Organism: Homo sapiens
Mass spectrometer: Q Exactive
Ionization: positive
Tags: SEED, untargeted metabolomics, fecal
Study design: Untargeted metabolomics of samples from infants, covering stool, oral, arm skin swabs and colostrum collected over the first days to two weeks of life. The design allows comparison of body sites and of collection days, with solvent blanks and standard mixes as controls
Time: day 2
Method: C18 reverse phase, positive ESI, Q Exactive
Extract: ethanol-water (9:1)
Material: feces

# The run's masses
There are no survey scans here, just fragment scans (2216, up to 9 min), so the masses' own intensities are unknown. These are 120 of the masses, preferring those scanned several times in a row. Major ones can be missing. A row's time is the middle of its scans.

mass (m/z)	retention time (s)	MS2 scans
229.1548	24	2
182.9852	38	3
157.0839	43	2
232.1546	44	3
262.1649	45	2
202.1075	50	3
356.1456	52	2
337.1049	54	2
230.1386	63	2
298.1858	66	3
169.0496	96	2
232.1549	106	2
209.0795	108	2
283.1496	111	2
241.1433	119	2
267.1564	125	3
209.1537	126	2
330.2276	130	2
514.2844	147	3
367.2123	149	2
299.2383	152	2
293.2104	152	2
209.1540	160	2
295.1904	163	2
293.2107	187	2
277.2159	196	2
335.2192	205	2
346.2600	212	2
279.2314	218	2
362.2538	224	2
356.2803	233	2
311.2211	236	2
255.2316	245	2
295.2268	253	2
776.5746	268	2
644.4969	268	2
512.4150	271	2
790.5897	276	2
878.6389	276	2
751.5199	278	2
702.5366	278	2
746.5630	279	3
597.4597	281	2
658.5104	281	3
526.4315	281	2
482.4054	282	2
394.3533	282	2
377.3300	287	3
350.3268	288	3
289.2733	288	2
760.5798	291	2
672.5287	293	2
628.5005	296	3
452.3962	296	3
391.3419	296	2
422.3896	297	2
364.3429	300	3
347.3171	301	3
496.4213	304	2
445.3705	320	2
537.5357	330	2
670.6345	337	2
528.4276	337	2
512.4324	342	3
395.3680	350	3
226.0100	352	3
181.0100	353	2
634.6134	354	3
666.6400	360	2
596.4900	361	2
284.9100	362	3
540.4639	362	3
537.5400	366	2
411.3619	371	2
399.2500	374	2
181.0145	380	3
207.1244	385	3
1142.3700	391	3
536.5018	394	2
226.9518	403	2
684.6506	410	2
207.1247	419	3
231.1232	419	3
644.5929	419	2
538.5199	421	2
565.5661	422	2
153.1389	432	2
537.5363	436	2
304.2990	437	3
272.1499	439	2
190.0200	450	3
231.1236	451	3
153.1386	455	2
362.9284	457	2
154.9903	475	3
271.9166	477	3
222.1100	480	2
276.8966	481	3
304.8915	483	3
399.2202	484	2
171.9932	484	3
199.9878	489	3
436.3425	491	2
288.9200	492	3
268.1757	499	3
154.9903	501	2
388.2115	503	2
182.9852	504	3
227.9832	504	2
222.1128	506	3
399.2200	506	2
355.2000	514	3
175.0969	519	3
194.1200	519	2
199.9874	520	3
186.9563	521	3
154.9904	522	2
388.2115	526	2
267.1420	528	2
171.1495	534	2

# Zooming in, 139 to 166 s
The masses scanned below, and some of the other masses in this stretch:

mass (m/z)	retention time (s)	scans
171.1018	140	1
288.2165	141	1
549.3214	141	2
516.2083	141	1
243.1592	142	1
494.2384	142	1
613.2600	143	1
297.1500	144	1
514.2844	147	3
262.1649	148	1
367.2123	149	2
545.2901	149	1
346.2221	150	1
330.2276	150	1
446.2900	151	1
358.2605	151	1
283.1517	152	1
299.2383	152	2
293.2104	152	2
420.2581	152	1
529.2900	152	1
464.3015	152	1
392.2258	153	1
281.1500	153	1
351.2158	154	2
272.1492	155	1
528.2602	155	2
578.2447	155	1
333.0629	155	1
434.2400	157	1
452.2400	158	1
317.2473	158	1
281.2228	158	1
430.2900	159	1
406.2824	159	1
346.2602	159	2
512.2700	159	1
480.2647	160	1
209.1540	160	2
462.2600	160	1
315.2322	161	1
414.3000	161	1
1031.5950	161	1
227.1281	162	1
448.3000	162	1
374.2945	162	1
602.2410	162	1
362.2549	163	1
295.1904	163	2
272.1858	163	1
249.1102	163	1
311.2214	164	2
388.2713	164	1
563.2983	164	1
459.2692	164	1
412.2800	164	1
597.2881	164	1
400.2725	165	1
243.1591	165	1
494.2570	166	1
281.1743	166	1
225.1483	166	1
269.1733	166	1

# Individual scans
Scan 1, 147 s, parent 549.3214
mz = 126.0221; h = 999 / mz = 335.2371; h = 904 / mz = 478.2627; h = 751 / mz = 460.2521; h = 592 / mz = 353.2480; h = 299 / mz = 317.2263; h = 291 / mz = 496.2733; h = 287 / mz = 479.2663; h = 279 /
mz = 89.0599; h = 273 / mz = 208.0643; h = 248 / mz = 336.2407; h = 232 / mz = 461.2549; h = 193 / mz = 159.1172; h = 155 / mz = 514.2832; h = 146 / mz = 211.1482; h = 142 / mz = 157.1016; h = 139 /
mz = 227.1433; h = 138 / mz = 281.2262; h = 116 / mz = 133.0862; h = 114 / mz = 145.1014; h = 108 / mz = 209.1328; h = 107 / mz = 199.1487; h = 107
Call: Ion C26H49N2O8S+, likely [M+NH4]+ of C26H45NO8S; structure open. Class: Steroids and steroid derivatives. A better scan would help confirm this.
Peak assignments:
- 89.0599 C4H9O2+
- 126.0221 C2H8NO3S+
- 133.0862 C6H13O3+
- 145.1014 C11H13+
- 157.1016 C12H13+
- 159.1172 C12H15+
- 199.1487 C15H19+
- 208.0643 C7H14NO4S+
- 211.1482 C16H19+
- 227.1433 C16H19O+
- 281.2262 C21H29+
- 317.2263 C16H33N2O2S+
- 460.2521 C26H38NO4S+
- 478.2627 C26H40NO5S+
- 496.2733 C26H42NO6S+ loss of 2 H2O + NH3
- 514.2832 C26H44NO7S+ loss of H2O + NH3

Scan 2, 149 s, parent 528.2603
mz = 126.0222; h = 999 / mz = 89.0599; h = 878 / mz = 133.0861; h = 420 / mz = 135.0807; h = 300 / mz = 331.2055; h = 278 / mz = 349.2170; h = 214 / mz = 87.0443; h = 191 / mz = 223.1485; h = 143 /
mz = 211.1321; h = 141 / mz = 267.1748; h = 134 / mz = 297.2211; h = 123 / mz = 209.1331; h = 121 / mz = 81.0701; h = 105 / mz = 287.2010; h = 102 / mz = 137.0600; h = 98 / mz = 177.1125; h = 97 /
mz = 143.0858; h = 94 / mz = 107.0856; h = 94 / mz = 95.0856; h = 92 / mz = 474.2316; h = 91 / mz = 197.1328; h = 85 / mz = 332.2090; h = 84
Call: Tentative composition C26H42NO8S+. Class: Steroids and steroid derivatives. A better scan would help confirm this.
Peak assignments:
- 81.0701 C6H9+
- 87.0443 C4H7O2+
- 89.0599 C4H9O2+
- 95.0856 C7H11+
- 107.0856 C8H11+
- 126.0222 C2H8NO3S+
- 133.0861 C6H13O3+
- 135.0807 C9H11O+
- 137.0600 C8H9O2+
- 143.0858 C11H11+
- 177.1125 C8H17O4+
- 197.1328 C15H17+
- 209.1331 C16H17+
- 211.1321 C12H19O3+
- 223.1485 C17H19+
- 267.1748 C19H23O+
- 287.2010 C19H27O2+
- 297.2211 C21H29O+
- 331.2055 C24H27O+
- 349.2170 C24H29O2+
- 474.2316 C26H36NO5S+ loss of 3 H2O

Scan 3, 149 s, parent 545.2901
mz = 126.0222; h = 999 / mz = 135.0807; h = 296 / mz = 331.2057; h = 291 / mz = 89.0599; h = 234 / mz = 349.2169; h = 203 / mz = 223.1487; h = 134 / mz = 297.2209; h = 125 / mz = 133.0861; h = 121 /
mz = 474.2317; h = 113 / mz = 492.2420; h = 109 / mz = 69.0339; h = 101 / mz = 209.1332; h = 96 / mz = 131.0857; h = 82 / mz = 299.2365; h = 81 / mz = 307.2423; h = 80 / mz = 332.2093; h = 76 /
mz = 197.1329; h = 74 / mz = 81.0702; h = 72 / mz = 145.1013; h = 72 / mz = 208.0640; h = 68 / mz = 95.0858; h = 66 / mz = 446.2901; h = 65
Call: Ion C26H45N2O8S+, likely [M+NH4]+ of C26H41NO8S; structure open. Class: Steroids and steroid derivatives.
Peak assignments:
- 69.0339 C4H5O+
- 81.0702 C6H9+
- 89.0599 C4H9O2+
- 95.0858 C7H11+
- 126.0222 C2H8NO3S+
- 131.0857 C10H11+
- 133.0861 C6H13O3+
- 135.0807 C9H11O+
- 145.1013 C11H13+
- 197.1329 C15H17+
- 208.0640 C7H14NO4S+
- 297.2209 C21H29O+
- 299.2365 C21H31O+
- 446.2901 C26H40NO5+
- 474.2317 C26H36NO5S+
- 492.2420 C26H38NO6S+ loss of 2 H2O + NH3

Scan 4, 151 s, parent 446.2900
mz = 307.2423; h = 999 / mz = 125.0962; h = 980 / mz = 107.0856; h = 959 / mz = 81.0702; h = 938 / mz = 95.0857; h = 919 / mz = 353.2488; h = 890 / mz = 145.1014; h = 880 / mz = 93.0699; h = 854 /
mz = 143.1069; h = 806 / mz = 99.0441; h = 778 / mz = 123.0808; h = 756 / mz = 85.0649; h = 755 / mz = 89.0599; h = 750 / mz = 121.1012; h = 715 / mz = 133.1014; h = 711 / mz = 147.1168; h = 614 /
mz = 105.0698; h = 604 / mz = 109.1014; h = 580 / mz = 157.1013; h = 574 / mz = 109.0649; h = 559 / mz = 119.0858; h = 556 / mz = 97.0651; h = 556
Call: Ion formula C26H40NO5+; adduct and structure open.
Peak assignments:
- 81.0702 C6H9+
- 85.0649 C5H9O+
- 93.0699 C7H9+
- 95.0857 C7H11+
- 97.0651 C6H9O+
- 99.0441 C5H7O2+
- 105.0698 C8H9+
- 107.0856 C8H11+
- 109.0649 C7H9O+
- 109.1014 C8H13+
- 119.0858 C9H11+
- 121.1012 C9H13+
- 123.0808 C8H11O+
- 125.0962 C8H13O+
- 133.1014 C10H13+
- 143.1069 C8H15O2+
- 145.1014 C11H13+
- 147.1168 C11H15+
- 157.1013 C12H13+
- 307.2423 C23H31+
- 353.2488 C24H33O2+ loss of C2H7NO3

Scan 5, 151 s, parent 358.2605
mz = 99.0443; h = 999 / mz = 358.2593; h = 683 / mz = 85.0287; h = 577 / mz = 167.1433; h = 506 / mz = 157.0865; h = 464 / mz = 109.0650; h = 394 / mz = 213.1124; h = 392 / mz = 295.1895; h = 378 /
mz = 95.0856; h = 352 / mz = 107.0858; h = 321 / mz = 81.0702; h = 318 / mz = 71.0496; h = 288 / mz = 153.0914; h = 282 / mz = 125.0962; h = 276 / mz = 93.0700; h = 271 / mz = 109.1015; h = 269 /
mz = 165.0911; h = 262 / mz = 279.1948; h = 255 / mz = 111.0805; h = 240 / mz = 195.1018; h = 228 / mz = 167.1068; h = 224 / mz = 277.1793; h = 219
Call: Ion C19H36NO5+, likely [M+NH4]+ of C19H32O5; structure open.
Peak assignments:
- 71.0496 C4H7O+
- 81.0702 C6H9+
- 85.0287 C4H5O2+
- 93.0700 C7H9+
- 95.0856 C7H11+
- 99.0443 C5H7O2+
- 107.0858 C8H11+
- 109.0650 C7H9O+
- 109.1015 C8H13+
- 111.0805 C7H11O+
- 125.0962 C8H13O+
- 153.0914 C9H13O2+
- 157.0865 C8H13O3+
- 165.0911 C10H13O2+
- 167.1068 C10H15O2+
- 167.1433 C11H19O+
- 195.1018 C11H15O3+
- 213.1124 C11H17O4+
- 277.1793 C17H25O3+
- 279.1948 C17H27O3+
- 295.1895 C17H27O4+
- 358.2593 precursor

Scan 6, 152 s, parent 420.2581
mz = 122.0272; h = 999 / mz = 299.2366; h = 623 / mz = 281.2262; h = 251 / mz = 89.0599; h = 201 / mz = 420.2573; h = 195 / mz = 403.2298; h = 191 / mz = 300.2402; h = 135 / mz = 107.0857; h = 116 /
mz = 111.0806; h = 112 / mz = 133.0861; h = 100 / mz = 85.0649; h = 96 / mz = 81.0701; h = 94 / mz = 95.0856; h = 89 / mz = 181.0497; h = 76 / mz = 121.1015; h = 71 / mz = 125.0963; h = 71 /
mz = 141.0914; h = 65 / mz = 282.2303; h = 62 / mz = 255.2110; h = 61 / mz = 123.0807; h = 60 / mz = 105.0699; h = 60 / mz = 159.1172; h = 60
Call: Ion C24H38NO3S+, likely [M+H]+ of C24H37NO3S; structure open.
Peak assignments:
- 81.0701 C6H9+
- 85.0649 C5H9O+
- 95.0856 C7H11+
- 105.0699 C8H9+
- 107.0857 C8H11+
- 111.0806 C7H11O+
- 121.1015 C9H13+
- 122.0272 C3H8NO2S+
- 123.0807 C8H11O+
- 125.0963 C8H13O+
- 141.0914 C8H13O2+
- 159.1172 C12H15+
- 255.2110 C19H27+
- 281.2262 C21H29+
- 299.2366 C21H31O+
- 403.2298 C24H35O3S+ loss of NH3
- 420.2573 precursor

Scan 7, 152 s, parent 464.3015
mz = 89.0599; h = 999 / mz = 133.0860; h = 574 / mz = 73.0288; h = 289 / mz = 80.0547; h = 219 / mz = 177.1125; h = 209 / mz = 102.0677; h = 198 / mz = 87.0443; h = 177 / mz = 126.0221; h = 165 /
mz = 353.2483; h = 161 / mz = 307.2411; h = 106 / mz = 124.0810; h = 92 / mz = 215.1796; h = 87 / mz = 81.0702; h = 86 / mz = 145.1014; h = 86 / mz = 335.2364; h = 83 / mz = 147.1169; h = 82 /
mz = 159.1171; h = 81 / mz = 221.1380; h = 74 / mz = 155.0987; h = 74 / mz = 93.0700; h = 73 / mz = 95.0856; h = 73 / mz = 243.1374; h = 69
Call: Tentative composition C26H42NO6+.
Peak assignments:
- 73.0288 C3H5O2+
- 81.0702 C6H9+
- 87.0443 C4H7O2+
- 93.0700 C7H9+
- 95.0856 C7H11+
- 145.1014 C11H13+
- 147.1169 C11H15+
- 159.1171 C12H15+
- 215.1796 C16H23+
- 243.1374 C16H19O2+
- 307.2411 C23H31+
- 335.2364 C24H31O+
- 353.2483 C24H33O2+

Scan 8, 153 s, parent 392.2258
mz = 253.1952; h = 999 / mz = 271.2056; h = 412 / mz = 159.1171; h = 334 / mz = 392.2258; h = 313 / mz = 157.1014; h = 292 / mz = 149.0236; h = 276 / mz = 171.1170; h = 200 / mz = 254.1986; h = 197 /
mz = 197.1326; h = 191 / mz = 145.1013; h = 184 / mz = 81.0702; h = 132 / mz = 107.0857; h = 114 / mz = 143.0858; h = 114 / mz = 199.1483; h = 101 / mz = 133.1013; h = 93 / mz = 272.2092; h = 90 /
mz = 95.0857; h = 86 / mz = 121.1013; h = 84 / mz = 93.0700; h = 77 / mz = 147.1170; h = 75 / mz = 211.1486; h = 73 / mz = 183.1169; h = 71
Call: Tentative composition C22H34NO3S+.
Peak assignments:
- 81.0702 C6H9+
- 93.0700 C7H9+
- 95.0857 C7H11+
- 107.0857 C8H11+
- 121.1013 C9H13+
- 133.1013 C10H13+
- 143.0858 C11H11+
- 145.1013 C11H13+
- 147.1170 C11H15+
- 149.0236 C8H5O3+
- 157.1014 C12H13+
- 159.1171 C12H15+
- 171.1170 C13H15+
- 183.1169 C14H15+
- 197.1326 C15H17+
- 199.1483 C15H19+
- 211.1486 C16H19+
- 253.1952 C19H25+
- 271.2056 C19H27O+
- 392.2258 precursor

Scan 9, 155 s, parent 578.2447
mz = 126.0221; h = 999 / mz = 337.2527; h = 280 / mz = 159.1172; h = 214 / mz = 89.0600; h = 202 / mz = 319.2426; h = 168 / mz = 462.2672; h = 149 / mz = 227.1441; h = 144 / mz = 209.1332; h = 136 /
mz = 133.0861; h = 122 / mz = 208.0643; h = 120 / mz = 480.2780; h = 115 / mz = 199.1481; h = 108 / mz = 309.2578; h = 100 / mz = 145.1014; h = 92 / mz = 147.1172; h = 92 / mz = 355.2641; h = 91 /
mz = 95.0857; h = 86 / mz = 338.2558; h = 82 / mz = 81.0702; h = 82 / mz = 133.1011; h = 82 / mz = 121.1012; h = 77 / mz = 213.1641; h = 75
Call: Ion formula C26H44NO9S2+; adduct and structure open. Class: Steroids and steroid derivatives.
Peak assignments:
- 81.0702 C6H9+
- 89.0600 C4H9O2+
- 95.0857 C7H11+
- 121.1012 C9H13+
- 126.0221 C2H8NO3S+
- 133.0861 C6H13O3+
- 133.1011 C10H13+
- 145.1014 C11H13+
- 147.1172 C11H15+
- 159.1172 C12H15+
- 199.1481 C15H19+
- 208.0643 C7H14NO4S+
- 209.1332 C16H17+
- 213.1641 C16H21+
- 227.1441 C16H19O+
- 309.2578 C23H33+
- 319.2426 C24H31+
- 337.2527 C24H33O+
- 355.2641 C24H35O2+
- 480.2780 C26H42NO5S+ loss of H2O4S

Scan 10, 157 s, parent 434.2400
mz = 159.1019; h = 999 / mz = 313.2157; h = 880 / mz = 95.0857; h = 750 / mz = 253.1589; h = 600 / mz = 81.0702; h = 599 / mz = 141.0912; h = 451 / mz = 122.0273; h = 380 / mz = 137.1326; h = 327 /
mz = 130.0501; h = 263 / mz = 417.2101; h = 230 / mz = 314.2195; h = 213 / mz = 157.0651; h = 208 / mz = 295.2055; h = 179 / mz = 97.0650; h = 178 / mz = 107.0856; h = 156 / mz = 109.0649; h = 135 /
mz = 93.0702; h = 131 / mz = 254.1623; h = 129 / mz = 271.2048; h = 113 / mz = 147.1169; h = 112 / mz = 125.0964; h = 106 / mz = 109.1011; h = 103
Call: Tentative composition C20H36NO9+. A better scan would help confirm this.
Peak assignments:
- 81.0702 C6H9+
- 93.0702 C7H9+
- 95.0857 C7H11+
- 97.0650 C6H9O+
- 107.0856 C8H11+
- 109.0649 C7H9O+
- 109.1011 C8H13+
- 125.0964 C8H13O+
- 137.1326 C10H17+
- 141.0912 C8H13O2+
- 147.1169 C11H15+
- 157.0651 C11H9O+
- 159.1019 C8H15O3+
- 253.1589 C18H21O+
- 271.2048 C19H27O+
- 417.2101 C20H33O9+ loss of NH3

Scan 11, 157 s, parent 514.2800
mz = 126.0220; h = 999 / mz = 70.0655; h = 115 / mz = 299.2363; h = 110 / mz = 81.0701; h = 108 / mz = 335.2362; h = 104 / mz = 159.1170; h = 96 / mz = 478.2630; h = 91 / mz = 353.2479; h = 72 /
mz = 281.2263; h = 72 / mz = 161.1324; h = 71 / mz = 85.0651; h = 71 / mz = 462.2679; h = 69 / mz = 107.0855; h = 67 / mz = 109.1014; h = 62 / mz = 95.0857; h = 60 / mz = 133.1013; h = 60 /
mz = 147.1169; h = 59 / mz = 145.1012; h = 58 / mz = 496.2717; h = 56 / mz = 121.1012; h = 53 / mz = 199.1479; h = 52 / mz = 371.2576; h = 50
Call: Ion formula C26H44NO7S+; adduct and structure open. Class: Steroids and steroid derivatives.
Peak assignments:
- 70.0655 C4H8N+
- 81.0701 C6H9+
- 85.0651 C5H9O+
- 95.0857 C7H11+
- 107.0855 C8H11+
- 109.1014 C8H13+
- 121.1012 C9H13+
- 126.0220 C2H8NO3S+
- 133.1013 C10H13+
- 145.1012 C11H13+
- 147.1169 C11H15+
- 159.1170 C12H15+
- 161.1324 C12H17+
- 199.1479 C15H19+
- 281.2263 C21H29+
- 299.2363 C21H31O+
- 335.2362 C24H31O+
- 353.2479 C24H33O2+
- 371.2576 C24H35O3+
- 478.2630 C26H40NO5S+ loss of 2 H2O
- 496.2717 C26H42NO6S+ loss of H2O

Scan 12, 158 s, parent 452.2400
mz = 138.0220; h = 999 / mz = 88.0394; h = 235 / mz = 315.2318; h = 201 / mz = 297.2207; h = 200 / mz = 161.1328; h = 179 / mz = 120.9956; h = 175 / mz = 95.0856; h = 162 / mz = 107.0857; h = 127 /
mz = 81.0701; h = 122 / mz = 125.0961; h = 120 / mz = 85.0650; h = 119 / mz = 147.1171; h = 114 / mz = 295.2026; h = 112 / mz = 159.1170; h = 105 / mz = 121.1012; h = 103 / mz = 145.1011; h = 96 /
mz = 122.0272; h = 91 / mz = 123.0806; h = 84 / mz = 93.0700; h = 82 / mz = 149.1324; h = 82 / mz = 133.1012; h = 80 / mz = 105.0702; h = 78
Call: Low-mass fragments fit 161.1328 C12H17+, 159.1170 C12H15+, 149.1324 C11H17+, 147.1171 C11H15+, 145.1011 C11H13+, 133.1012 C10H13+, 121.1012 C9H13+, 107.0857 C8H11+, 105.0702 C8H9+, 95.0856 C7H11+, 93.0700 C7H9+, 88.0394 C3H6NO2+, 81.0701 C6H9+. Tentative formulas, best first: C22H34N3O7+, score 0.19.

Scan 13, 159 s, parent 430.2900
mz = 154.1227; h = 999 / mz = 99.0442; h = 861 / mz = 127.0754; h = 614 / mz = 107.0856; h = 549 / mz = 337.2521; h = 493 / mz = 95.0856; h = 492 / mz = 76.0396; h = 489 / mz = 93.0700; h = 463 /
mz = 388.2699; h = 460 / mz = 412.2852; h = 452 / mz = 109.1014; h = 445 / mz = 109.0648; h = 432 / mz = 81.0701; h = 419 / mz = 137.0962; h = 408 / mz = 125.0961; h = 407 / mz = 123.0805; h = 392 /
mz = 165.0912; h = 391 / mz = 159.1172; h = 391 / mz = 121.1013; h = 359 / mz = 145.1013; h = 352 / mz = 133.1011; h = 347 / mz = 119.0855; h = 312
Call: Low-mass fragments fit 159.1172 C12H15+, 145.1013 C11H13+, 133.1011 C10H13+, 121.1013 C9H13+, 119.0855 C9H11+, 109.1014 C8H13+, 107.0856 C8H11+, 95.0856 C7H11+, 93.0700 C7H9+, 81.0701 C6H9+, 76.0396 C2H6NO2+.

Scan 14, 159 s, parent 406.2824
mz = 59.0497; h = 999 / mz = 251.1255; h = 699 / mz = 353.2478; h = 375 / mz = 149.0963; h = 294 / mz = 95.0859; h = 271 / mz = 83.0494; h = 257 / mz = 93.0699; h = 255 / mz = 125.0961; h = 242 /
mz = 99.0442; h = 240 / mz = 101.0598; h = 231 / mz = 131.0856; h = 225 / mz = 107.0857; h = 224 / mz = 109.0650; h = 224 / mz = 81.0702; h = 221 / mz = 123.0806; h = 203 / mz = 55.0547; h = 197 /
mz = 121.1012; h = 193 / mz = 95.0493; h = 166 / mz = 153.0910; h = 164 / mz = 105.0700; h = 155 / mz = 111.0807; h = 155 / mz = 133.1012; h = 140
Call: Ion C20H40NO7+, likely [M+NH4]+ of C20H36O7; structure open. A better scan would help confirm this.
Peak assignments:
- 55.0547 C4H7+
- 59.0497 C3H7O+
- 81.0702 C6H9+
- 83.0494 C5H7O+
- 93.0699 C7H9+
- 95.0493 C6H7O+
- 95.0859 C7H11+
- 99.0442 C5H7O2+
- 101.0598 C5H9O2+
- 105.0700 C8H9+
- 107.0857 C8H11+
- 109.0650 C7H9O+
- 111.0807 C7H11O+
- 121.1012 C9H13+
- 123.0806 C8H11O+
- 125.0961 C8H13O+
- 131.0856 C10H11+
- 133.1012 C10H13+
- 149.0963 C10H13O+
- 153.0910 C9H13O2+

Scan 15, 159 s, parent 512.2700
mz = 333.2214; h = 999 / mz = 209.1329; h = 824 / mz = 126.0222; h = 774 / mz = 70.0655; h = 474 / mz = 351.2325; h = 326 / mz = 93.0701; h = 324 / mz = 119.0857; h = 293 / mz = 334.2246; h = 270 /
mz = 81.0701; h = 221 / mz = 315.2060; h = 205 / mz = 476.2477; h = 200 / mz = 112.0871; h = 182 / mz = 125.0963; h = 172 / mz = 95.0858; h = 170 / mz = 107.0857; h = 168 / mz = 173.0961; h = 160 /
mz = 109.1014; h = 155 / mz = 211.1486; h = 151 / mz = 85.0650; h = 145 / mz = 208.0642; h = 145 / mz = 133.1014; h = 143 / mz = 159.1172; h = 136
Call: Ion C26H42NO7S+, likely [M+H]+ of C26H41NO7S; structure open. Class: Steroids and steroid derivatives.
Peak assignments:
- 70.0655 C4H8N+
- 81.0701 C6H9+
- 85.0650 C5H9O+
- 93.0701 C7H9+
- 95.0858 C7H11+
- 107.0857 C8H11+
- 109.1014 C8H13+
- 119.0857 C9H11+
- 125.0963 C8H13O+
- 126.0222 C2H8NO3S+
- 133.1014 C10H13+
- 159.1172 C12H15+
- 173.0961 C12H13O+
- 208.0642 C7H14NO4S+
- 209.1329 C16H17+
- 211.1486 C16H19+
- 333.2214 C24H29O+
- 351.2325 C24H31O2+
- 476.2477 C26H38NO5S+ loss of 2 H2O

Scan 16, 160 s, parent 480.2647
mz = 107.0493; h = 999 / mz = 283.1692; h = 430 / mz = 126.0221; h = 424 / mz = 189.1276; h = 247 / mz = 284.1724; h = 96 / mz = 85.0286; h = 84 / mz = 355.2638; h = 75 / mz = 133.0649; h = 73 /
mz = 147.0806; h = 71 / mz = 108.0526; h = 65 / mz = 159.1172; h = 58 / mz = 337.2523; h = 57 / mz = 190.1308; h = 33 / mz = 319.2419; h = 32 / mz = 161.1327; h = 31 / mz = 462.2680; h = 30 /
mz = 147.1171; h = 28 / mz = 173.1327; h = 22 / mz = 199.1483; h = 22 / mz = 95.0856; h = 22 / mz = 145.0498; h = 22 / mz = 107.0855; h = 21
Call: Low-mass fragments fit 159.1172 C12H15+, 85.0286 C4H5O2+.

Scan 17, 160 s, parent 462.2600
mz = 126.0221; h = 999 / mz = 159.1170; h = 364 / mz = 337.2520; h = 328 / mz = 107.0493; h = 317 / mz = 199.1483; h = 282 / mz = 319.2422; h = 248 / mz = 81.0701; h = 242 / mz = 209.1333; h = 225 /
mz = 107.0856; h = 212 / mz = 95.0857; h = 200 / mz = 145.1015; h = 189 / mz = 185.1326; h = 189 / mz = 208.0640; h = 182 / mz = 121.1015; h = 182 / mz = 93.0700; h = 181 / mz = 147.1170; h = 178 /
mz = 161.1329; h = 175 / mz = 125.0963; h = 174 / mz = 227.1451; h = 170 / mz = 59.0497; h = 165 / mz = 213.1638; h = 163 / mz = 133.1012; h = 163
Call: Low-mass fragments fit 161.1329 C12H17+, 159.1170 C12H15+, 147.1170 C11H15+, 145.1015 C11H13+, 133.1012 C10H13+, 121.1015 C9H13+, 107.0856 C8H11+, 95.0857 C7H11+, 93.0700 C7H9+, 81.0701 C6H9+, 59.0497 C3H7O+.

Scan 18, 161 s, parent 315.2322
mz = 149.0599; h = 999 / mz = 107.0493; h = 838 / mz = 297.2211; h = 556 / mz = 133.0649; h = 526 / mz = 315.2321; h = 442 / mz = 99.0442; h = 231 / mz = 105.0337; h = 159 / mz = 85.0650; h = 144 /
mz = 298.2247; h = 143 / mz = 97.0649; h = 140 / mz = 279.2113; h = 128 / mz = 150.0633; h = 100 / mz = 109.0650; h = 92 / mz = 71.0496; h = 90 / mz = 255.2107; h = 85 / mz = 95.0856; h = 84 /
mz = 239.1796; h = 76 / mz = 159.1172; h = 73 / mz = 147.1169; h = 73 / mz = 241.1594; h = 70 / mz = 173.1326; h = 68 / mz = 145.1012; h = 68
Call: Tentative composition C21H31O2+. A better scan would help confirm this.
Peak assignments:
- 71.0496 C4H7O+
- 85.0650 C5H9O+
- 95.0856 C7H11+
- 97.0649 C6H9O+
- 99.0442 C5H7O2+
- 105.0337 C7H5O+
- 107.0493 C7H7O+
- 109.0650 C7H9O+
- 133.0649 C9H9O+
- 145.1012 C11H13+
- 147.1169 C11H15+
- 149.0599 C9H9O2+
- 159.1172 C12H15+
- 173.1326 C13H17+
- 239.1796 C18H23+ loss of C3H8O2
- 241.1594 C17H21O+ loss of C4H10O
- 255.2107 C19H27+ loss of C2H4O2
- 279.2113 C21H27+ loss of 2 H2O
- 297.2211 C21H29O+ loss of H2O
- 315.2321 precursor

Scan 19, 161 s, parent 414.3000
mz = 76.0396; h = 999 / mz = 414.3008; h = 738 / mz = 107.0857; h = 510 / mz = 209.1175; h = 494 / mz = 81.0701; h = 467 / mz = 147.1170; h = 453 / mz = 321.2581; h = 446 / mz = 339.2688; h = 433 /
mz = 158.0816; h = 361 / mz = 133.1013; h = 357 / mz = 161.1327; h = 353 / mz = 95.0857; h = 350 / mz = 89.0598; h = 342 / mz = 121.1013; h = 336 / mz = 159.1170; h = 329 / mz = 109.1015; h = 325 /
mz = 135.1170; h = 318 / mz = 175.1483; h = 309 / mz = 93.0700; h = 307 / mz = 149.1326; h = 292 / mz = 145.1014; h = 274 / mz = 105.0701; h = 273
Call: Likely Glycoursodeoxycholic acid, CC(CCC(=O)NCC(=O)O)C1CCC2C3C(O)CC4CC(O)CCC4(C)C3CCC12C or a close isomer (C26H43NO5, [M+H-2H2O]+). Class: Steroids and steroid derivatives.
Peak assignments:
- 76.0396 C2H6NO2+
- 81.0701 C6H9+
- 93.0700 C7H9+
- 95.0857 C7H11+
- 105.0701 C8H9+
- 107.0857 C8H11+
- 109.1015 C8H13+
- 121.1013 C9H13+
- 133.1013 C10H13+
- 135.1170 C10H15+
- 145.1014 C11H13+
- 147.1170 C11H15+
- 149.1326 C11H17+
- 158.0816 C7H12NO3+
- 159.1170 C12H15+
- 161.1327 C12H17+
- 175.1483 C13H19+
- 209.1175 C12H17O3+
- 321.2581 C24H33+ loss of C2H7NO3
- 339.2688 C24H35O+ loss of C2H5NO2
- 414.3008 precursor
Structure candidates, most likely first:
- Glycoursodeoxycholic acid, CC(CCC(=O)NCC(=O)O)C1CCC2C3C(O)CC4CC(O)CCC4(C)C3CCC12C as [M+H-2H2O]+ 8%
- CC(CCC(=O)NCC(=O)O)C1CCC2C3CC=C4CC(O)CCC4(C)C3CCC12C as [M+H-H2O]+ 7%
- Glycohyodeoxycholic acid, CC(CCC(=O)NCC(=O)O)C1CCC2C3CC(O)C4CC(O)CCC4(C)C3CCC12C as [M+H-2H2O]+ 4%
- none of these 81%

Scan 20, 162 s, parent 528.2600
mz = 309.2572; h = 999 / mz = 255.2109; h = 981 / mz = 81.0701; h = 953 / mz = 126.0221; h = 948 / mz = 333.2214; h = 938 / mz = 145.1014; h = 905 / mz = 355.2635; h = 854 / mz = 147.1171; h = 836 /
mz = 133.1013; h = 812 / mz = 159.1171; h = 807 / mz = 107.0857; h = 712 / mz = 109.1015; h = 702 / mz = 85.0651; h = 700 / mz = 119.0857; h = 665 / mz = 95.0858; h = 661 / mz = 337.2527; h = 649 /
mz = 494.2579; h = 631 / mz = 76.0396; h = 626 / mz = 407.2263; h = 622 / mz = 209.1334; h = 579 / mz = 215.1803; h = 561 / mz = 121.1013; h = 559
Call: Tentative composition C26H42NO8S+. Class: Steroids and steroid derivatives. A better scan would help confirm this.
Peak assignments:
- 76.0396 C2H6NO2+
- 81.0701 C6H9+
- 85.0651 C5H9O+
- 95.0858 C7H11+
- 107.0857 C8H11+
- 109.1015 C8H13+
- 119.0857 C9H11+
- 121.1013 C9H13+
- 126.0221 C2H8NO3S+
- 133.1013 C10H13+
- 145.1014 C11H13+
- 147.1171 C11H15+
- 159.1171 C12H15+
- 209.1334 C16H17+
- 215.1803 C16H23+
- 255.2109 C19H27+
- 309.2572 C23H33+
- 333.2214 C24H29O+
- 337.2527 C24H33O+
- 355.2635 C24H35O2+
- 407.2263 C23H35O4S+

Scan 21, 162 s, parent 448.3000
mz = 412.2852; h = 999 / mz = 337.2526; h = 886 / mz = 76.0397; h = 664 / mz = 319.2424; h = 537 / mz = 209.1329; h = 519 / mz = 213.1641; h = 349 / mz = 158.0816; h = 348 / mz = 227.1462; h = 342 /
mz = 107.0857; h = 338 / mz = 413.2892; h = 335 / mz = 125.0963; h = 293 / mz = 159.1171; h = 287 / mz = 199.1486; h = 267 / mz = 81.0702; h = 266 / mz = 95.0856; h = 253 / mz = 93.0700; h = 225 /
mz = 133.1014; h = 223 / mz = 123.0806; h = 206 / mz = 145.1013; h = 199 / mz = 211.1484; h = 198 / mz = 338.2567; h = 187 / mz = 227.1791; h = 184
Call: Low-mass fragments fit 159.1171 C12H15+, 158.0816 C7H12NO3+, 145.1013 C11H13+, 133.1014 C10H13+, 107.0857 C8H11+, 95.0856 C7H11+, 93.0700 C7H9+, 81.0702 C6H9+, 76.0397 C2H6NO2+.

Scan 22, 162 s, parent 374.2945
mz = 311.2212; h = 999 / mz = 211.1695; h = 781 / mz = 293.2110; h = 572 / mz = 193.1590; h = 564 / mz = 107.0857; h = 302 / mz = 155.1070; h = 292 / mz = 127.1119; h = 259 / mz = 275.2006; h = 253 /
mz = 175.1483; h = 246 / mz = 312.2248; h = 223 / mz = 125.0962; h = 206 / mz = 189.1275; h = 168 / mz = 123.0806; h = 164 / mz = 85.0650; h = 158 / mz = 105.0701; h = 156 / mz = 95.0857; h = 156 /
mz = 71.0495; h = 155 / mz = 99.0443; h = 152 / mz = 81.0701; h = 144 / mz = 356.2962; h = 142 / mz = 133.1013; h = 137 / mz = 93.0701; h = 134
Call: Low-mass fragments fit 133.1013 C10H13+, 107.0857 C8H11+, 105.0701 C8H9+, 95.0857 C7H11+, 93.0701 C7H9+, 81.0701 C6H9+, 71.0495 C4H7O+.

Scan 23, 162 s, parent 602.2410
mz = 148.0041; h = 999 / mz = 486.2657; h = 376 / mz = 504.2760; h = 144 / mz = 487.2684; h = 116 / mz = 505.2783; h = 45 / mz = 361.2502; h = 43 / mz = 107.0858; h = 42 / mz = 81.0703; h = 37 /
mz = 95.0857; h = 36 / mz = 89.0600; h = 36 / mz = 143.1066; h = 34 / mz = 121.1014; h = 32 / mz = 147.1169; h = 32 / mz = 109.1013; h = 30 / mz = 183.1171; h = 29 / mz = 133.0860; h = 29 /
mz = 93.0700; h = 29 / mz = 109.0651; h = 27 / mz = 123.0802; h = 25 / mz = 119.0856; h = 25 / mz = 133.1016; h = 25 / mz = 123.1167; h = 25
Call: [M+Na]+ of C26H45NO9S2: taurodeoxycholic acid 3-sulfate, CC(CCC(=O)NCCS(=O)(=O)O)C1CCC2C3CCC4CC(OS(=O)(=O)O)CCC4(C)C3CC(O)C12C, or an isomer much like it. Class: Steroids and steroid derivatives.
Peak assignments:
- 107.0858 C8H11+
- 148.0041 C2H7NNaO3S+
- 504.2760 C26H43NNaO5S+ loss of H2O4S
Structure candidates for C26H45NO9S2 [M+Na]+, most likely first:
- taurodeoxycholic acid 3-sulfate, CC(CCC(=O)NCCS(=O)(=O)O)C1CCC2C3CCC4CC(OS(=O)(=O)O)CCC4(C)C3CC(O)C12C 33%
- Taurochenodeoxycholic acid 3-sulfate, CC(CCC(=O)NCCS(=O)(=O)O)C1CCC2C3C(O)CC4CC(OS(=O)(=O)O)CCC4(C)C3CCC12C 8%
- Taurochenodeoxycholic acid 7-sulfate, CC(CCC(=O)NCCS(=O)(=O)O)C1CCC2C3C(OS(=O)(=O)O)CC4CC(O)CCC4(C)C3CCC12C 5%
- none of these 54%

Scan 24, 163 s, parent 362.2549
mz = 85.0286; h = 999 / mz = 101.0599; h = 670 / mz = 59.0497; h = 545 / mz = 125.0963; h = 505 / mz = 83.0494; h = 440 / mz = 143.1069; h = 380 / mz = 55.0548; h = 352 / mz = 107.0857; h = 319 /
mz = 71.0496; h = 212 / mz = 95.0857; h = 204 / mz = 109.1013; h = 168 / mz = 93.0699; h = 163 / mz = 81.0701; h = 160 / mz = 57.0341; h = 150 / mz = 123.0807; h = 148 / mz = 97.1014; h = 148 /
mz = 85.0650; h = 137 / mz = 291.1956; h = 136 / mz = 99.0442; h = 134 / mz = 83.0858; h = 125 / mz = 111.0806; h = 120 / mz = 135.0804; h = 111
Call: Ion C18H36NO6+, likely [M+NH4]+ of C18H32O6; structure open.
Peak assignments:
- 55.0548 C4H7+
- 57.0341 C3H5O+
- 59.0497 C3H7O+
- 71.0496 C4H7O+
- 81.0701 C6H9+
- 83.0494 C5H7O+
- 83.0858 C6H11+
- 85.0286 C4H5O2+
- 85.0650 C5H9O+
- 93.0699 C7H9+
- 95.0857 C7H11+
- 97.1014 C7H13+
- 99.0442 C5H7O2+
- 101.0599 C5H9O2+
- 107.0857 C8H11+
- 109.1013 C8H13+
- 111.0806 C7H11O+
- 123.0807 C8H11O+
- 125.0963 C8H13O+
- 135.0804 C9H11O+
- 143.1069 C8H15O2+
- 291.1956 C18H27O3+

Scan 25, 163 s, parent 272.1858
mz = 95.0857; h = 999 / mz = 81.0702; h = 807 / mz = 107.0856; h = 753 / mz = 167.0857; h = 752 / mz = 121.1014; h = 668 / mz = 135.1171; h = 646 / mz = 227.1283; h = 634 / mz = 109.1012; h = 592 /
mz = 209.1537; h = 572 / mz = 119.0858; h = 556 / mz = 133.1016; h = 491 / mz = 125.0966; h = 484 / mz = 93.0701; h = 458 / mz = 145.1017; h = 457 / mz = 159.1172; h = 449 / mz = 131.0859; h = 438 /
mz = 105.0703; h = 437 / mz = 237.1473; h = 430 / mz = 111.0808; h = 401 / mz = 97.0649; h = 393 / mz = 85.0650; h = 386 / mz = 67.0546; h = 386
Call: Ion C14H26NO4+, likely [M+NH4]+ of C14H22O4; structure open.
Peak assignments:
- 67.0546 C5H7+
- 81.0702 C6H9+
- 85.0650 C5H9O+
- 93.0701 C7H9+
- 95.0857 C7H11+
- 97.0649 C6H9O+
- 105.0703 C8H9+
- 107.0856 C8H11+
- 109.1012 C8H13+
- 111.0808 C7H11O+
- 119.0858 C9H11+
- 121.1014 C9H13+
- 125.0966 C8H13O+
- 131.0859 C10H11+
- 133.1016 C10H13+
- 135.1171 C10H15+
- 145.1017 C11H13+
- 159.1172 C12H15+
- 209.1537 C13H21O2+ loss of CH5NO2
- 227.1283 C12H19O4+ loss of C2H7N

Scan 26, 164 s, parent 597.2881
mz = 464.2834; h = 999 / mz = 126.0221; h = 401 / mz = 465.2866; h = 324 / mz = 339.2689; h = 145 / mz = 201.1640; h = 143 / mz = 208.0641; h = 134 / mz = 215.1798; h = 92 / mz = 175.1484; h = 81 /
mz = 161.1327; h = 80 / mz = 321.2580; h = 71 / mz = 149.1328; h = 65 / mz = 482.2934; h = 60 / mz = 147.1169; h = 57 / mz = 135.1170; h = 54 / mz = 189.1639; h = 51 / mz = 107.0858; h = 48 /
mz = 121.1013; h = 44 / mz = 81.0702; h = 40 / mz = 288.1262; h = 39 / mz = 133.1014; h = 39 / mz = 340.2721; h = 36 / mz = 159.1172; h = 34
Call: Appears at about the same time as scan 23, and the two masses fit one molecule, C26H45NO9S2, as [M+Na]+ there and [M+NH4]+ here. From this scan alone: [M+NH4]+ of C26H45NO9S2: Taurochenodeoxycholic acid 3-sulfate, CC(CCC(=O)NCCS(=O)(=O)O)C1CCC2C3C(O)CC4CC(OS(=O)(=O)O)CCC4(C)C3CCC12C, or an isomer much like it. Class: Steroids and steroid derivatives.
Peak assignments:
- 81.0702 C6H9+
- 107.0858 C8H11+
- 121.1013 C9H13+
- 126.0221 C2H8NO3S+
- 135.1170 C10H15+
- 147.1169 C11H15+
- 149.1328 C11H17+
- 161.1327 C12H17+
- 175.1484 C13H19+
- 189.1639 C14H21+
- 201.1640 C15H21+
- 208.0641 C7H14NO4S+
- 215.1798 C16H23+
- 339.2689 C24H35O+
- 464.2834 C22H42NO9+
Structure candidates for C26H45NO9S2 [M+NH4]+, most likely first:
- Taurochenodeoxycholic acid 3-sulfate, CC(CCC(=O)NCCS(=O)(=O)O)C1CCC2C3C(O)CC4CC(OS(=O)(=O)O)CCC4(C)C3CCC12C 38%
- Taurochenodeoxycholic acid 7-sulfate, CC(CCC(=O)NCCS(=O)(=O)O)C1CCC2C3C(OS(=O)(=O)O)CC4CC(O)CCC4(C)C3CCC12C 12%
- taurodeoxycholic acid 3-sulfate, CC(CCC(=O)NCCS(=O)(=O)O)C1CCC2C3CCC4CC(OS(=O)(=O)O)CCC4(C)C3CC(O)C12C 9%
- none of these 41%

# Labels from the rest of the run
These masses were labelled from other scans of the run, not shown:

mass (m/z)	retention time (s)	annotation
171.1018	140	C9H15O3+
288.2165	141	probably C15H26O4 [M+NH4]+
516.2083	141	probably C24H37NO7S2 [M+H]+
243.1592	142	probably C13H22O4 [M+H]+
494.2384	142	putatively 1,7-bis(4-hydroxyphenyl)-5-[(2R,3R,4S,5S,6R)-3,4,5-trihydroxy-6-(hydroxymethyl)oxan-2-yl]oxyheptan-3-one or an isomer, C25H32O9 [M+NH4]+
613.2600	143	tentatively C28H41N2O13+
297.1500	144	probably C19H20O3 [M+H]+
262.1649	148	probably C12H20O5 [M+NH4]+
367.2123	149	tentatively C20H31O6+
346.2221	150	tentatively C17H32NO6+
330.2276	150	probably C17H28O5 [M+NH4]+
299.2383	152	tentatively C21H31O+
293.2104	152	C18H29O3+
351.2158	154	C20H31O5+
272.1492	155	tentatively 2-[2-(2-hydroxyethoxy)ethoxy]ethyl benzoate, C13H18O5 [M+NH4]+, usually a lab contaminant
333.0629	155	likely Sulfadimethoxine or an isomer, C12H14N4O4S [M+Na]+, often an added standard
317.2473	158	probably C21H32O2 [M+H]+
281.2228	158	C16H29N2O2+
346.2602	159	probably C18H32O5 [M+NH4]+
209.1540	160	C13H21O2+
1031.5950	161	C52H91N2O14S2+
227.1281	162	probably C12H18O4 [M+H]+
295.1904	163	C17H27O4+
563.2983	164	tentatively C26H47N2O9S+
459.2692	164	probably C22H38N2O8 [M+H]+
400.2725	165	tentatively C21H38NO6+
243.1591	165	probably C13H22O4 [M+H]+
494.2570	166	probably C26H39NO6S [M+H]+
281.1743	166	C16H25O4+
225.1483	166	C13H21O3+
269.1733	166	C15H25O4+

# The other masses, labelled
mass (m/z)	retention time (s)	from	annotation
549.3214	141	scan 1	probably C26H45NO8S [M+NH4]+
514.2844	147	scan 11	C26H44NO7S+
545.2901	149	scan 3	probably C26H41NO8S [M+NH4]+
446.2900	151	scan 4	C26H40NO5+
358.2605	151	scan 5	probably C19H32O5 [M+NH4]+
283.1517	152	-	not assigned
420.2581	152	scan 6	probably C24H37NO3S [M+H]+
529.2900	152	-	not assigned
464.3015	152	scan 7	tentatively C26H42NO6+
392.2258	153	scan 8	tentatively C22H34NO3S+
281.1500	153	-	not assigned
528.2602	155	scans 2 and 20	tentatively C26H42NO8S+
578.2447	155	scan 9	C26H44NO9S2+
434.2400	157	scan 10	tentatively C20H36NO9+
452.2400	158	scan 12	not assigned
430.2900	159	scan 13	not assigned
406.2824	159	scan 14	probably C20H36O7 [M+NH4]+
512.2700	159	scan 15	probably C26H41NO7S [M+H]+
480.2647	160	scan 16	not assigned
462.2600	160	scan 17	not assigned
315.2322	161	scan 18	tentatively C21H31O2+
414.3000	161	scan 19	likely Glycoursodeoxycholic acid or an isomer, C26H43NO5 [M+H-2H2O]+
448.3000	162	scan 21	not assigned
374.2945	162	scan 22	not assigned
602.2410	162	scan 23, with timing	taurodeoxycholic acid 3-sulfate or an isomer, C26H45NO9S2 [M+Na]+, though it may just be [M+Na]+ of the molecule that gives 597.2881 (Taurochenodeoxycholic acid 3-sulfate or an isomer)
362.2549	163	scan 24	probably C18H32O6 [M+NH4]+
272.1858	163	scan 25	probably C14H22O4 [M+NH4]+
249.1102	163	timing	probably [M+Na]+ of the molecule that gives 227.1281 (C12H18O4)
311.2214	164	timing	probably [M+H-H2O]+ of the molecule that gives 346.2602 (C18H32O5)
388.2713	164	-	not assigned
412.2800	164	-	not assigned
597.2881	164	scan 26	Taurochenodeoxycholic acid 3-sulfate or an isomer, C26H45NO9S2 [M+NH4]+

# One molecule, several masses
- At 159 s, 2 masses probably come from one molecule, C18H32O5: 346.2602 [M+NH4]+ and 311.2214 [M+H-H2O]+.
- At 162 s, 2 masses probably come from one molecule, C12H18O4: 227.1281 [M+H]+ and 249.1102 [M+Na]+.